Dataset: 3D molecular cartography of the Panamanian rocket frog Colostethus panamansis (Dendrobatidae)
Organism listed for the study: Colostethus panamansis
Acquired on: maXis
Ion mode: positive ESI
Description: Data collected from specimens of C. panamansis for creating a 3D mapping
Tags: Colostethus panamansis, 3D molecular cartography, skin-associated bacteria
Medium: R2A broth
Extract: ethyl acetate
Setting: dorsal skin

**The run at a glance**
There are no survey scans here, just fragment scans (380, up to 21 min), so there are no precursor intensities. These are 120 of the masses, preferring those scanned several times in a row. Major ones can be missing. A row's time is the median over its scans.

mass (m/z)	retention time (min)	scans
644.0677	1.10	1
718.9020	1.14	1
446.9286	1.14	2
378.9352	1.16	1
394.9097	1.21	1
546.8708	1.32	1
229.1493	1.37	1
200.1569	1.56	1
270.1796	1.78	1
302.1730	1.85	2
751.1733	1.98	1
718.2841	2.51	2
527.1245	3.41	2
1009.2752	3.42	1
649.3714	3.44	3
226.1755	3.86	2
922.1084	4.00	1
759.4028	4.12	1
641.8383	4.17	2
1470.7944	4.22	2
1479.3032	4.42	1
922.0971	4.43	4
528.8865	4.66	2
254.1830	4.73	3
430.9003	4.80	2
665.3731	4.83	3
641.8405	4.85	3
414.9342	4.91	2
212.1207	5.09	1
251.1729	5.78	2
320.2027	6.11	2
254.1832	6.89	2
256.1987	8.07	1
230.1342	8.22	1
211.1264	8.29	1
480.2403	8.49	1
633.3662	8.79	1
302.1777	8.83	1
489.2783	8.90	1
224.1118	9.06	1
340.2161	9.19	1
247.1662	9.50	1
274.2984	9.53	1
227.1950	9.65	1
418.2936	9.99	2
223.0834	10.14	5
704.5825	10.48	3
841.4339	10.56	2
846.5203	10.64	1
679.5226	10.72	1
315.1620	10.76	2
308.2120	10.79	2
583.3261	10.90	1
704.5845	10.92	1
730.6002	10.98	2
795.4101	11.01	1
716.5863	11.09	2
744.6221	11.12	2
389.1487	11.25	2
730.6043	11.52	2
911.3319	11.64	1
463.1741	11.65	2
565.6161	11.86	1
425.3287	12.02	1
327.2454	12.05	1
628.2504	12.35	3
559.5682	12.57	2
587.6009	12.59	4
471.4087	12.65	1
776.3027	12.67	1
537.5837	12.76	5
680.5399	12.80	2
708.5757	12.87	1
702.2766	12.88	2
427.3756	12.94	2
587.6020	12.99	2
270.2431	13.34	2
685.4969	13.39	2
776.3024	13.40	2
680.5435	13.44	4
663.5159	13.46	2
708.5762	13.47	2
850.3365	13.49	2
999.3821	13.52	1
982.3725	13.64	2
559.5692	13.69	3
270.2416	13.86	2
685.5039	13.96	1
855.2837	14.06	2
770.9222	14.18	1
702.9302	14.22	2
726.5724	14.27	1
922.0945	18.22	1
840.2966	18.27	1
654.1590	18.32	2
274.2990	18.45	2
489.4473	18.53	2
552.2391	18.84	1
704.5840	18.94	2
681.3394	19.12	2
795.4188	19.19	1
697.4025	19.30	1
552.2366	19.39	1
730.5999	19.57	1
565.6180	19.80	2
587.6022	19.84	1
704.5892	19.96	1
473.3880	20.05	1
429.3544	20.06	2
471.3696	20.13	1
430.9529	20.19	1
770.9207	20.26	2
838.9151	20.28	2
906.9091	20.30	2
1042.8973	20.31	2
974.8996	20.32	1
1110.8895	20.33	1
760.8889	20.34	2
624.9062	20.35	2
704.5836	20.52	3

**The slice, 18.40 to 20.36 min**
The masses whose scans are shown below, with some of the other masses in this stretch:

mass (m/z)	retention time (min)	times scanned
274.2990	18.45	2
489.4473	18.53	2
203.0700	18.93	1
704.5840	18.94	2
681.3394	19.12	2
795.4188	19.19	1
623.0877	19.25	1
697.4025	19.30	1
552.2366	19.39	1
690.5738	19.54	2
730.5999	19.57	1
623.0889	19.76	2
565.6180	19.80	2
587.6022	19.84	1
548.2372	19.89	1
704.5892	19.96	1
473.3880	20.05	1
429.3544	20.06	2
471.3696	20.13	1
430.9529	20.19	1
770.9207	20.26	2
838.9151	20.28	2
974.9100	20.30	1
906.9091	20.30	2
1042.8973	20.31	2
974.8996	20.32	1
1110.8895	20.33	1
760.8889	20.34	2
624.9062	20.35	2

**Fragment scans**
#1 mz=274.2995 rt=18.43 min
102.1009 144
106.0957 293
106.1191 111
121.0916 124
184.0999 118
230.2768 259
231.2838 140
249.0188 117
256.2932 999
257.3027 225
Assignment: Unknown.

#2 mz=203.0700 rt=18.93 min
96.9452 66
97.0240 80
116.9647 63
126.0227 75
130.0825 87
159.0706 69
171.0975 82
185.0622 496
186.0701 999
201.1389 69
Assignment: Best ion formula, uncertain: C12H11O3+. Some main peaks are unassigned, so the spectrum may be mixed.

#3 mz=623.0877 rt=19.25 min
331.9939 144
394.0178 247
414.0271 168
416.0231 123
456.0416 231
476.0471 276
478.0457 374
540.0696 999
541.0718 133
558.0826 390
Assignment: Formula candidates: C18H29N2O18P2+ 0.10.

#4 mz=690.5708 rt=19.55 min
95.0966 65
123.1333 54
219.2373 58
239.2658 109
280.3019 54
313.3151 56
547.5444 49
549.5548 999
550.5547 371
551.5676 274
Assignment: Losses from the precursor: C2H8NO4P to 549.5548. Formula candidates: C42H76NO6+ 0.12.

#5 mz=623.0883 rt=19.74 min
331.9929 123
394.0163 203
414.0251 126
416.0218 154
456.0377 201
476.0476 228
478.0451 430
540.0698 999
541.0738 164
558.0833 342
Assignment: Formula candidates: C18H29N2O18P2+ 0.09.

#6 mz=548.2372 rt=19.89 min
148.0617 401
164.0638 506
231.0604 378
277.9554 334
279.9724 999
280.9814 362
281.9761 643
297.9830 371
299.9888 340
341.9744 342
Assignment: Formula candidates: C21H42NO13S+ 0.24.

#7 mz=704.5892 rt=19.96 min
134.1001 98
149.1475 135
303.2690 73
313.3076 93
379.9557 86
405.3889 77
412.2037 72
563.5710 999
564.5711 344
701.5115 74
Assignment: Losses from the precursor: C2H8NO4P to 563.5710.

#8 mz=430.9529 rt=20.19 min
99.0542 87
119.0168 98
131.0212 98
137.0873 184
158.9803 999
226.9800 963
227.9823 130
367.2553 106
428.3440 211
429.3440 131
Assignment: Likely inorganic or metal-containing ion. This scan alone may not settle the call.

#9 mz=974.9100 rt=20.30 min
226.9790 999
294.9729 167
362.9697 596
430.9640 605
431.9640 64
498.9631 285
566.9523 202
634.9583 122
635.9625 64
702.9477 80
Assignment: Best ion formula, uncertain: C62H120NO6+. This scan alone may not settle the call. Some main peaks are unassigned, so the spectrum may be mixed.

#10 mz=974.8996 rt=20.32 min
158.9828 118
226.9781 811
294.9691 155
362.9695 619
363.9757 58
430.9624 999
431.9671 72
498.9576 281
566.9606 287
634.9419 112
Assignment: Best ion formula, uncertain: C62H120NO6+. This scan alone may not settle the call. Some main peaks are unassigned, so the spectrum may be mixed.

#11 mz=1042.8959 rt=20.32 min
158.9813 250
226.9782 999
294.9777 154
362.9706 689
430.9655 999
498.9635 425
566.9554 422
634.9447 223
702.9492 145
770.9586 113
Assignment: Best ion formula, uncertain: C63H121NNaO8+. This ion alone may not settle the call. Some main peaks are unassigned, so the spectrum may be mixed.

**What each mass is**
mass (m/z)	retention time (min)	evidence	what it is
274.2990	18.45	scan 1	not assigned
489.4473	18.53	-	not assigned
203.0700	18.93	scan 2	tentatively C12H11O3+ (the spectrum may be mixed)
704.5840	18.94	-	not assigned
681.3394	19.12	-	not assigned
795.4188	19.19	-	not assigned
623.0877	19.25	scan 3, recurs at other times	not assigned (perhaps background, or a peak's tail)
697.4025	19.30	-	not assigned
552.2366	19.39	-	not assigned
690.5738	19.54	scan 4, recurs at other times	not assigned (perhaps background, or a peak's tail)
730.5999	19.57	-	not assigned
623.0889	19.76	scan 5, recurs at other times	not assigned (perhaps background, or a peak's tail)
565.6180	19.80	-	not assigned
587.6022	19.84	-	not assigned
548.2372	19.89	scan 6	not assigned
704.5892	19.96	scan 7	not assigned
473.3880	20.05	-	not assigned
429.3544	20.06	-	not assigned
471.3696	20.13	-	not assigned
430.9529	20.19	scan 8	probably an inorganic or metal-containing ion
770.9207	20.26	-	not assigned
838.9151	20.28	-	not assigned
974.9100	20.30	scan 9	tentatively C62H120NO6+ (the spectrum may be mixed)
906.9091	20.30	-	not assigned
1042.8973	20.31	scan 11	tentatively C63H121NNaO8+ (the spectrum may be mixed)
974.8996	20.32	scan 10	tentatively C62H120NO6+ (the spectrum may be mixed)
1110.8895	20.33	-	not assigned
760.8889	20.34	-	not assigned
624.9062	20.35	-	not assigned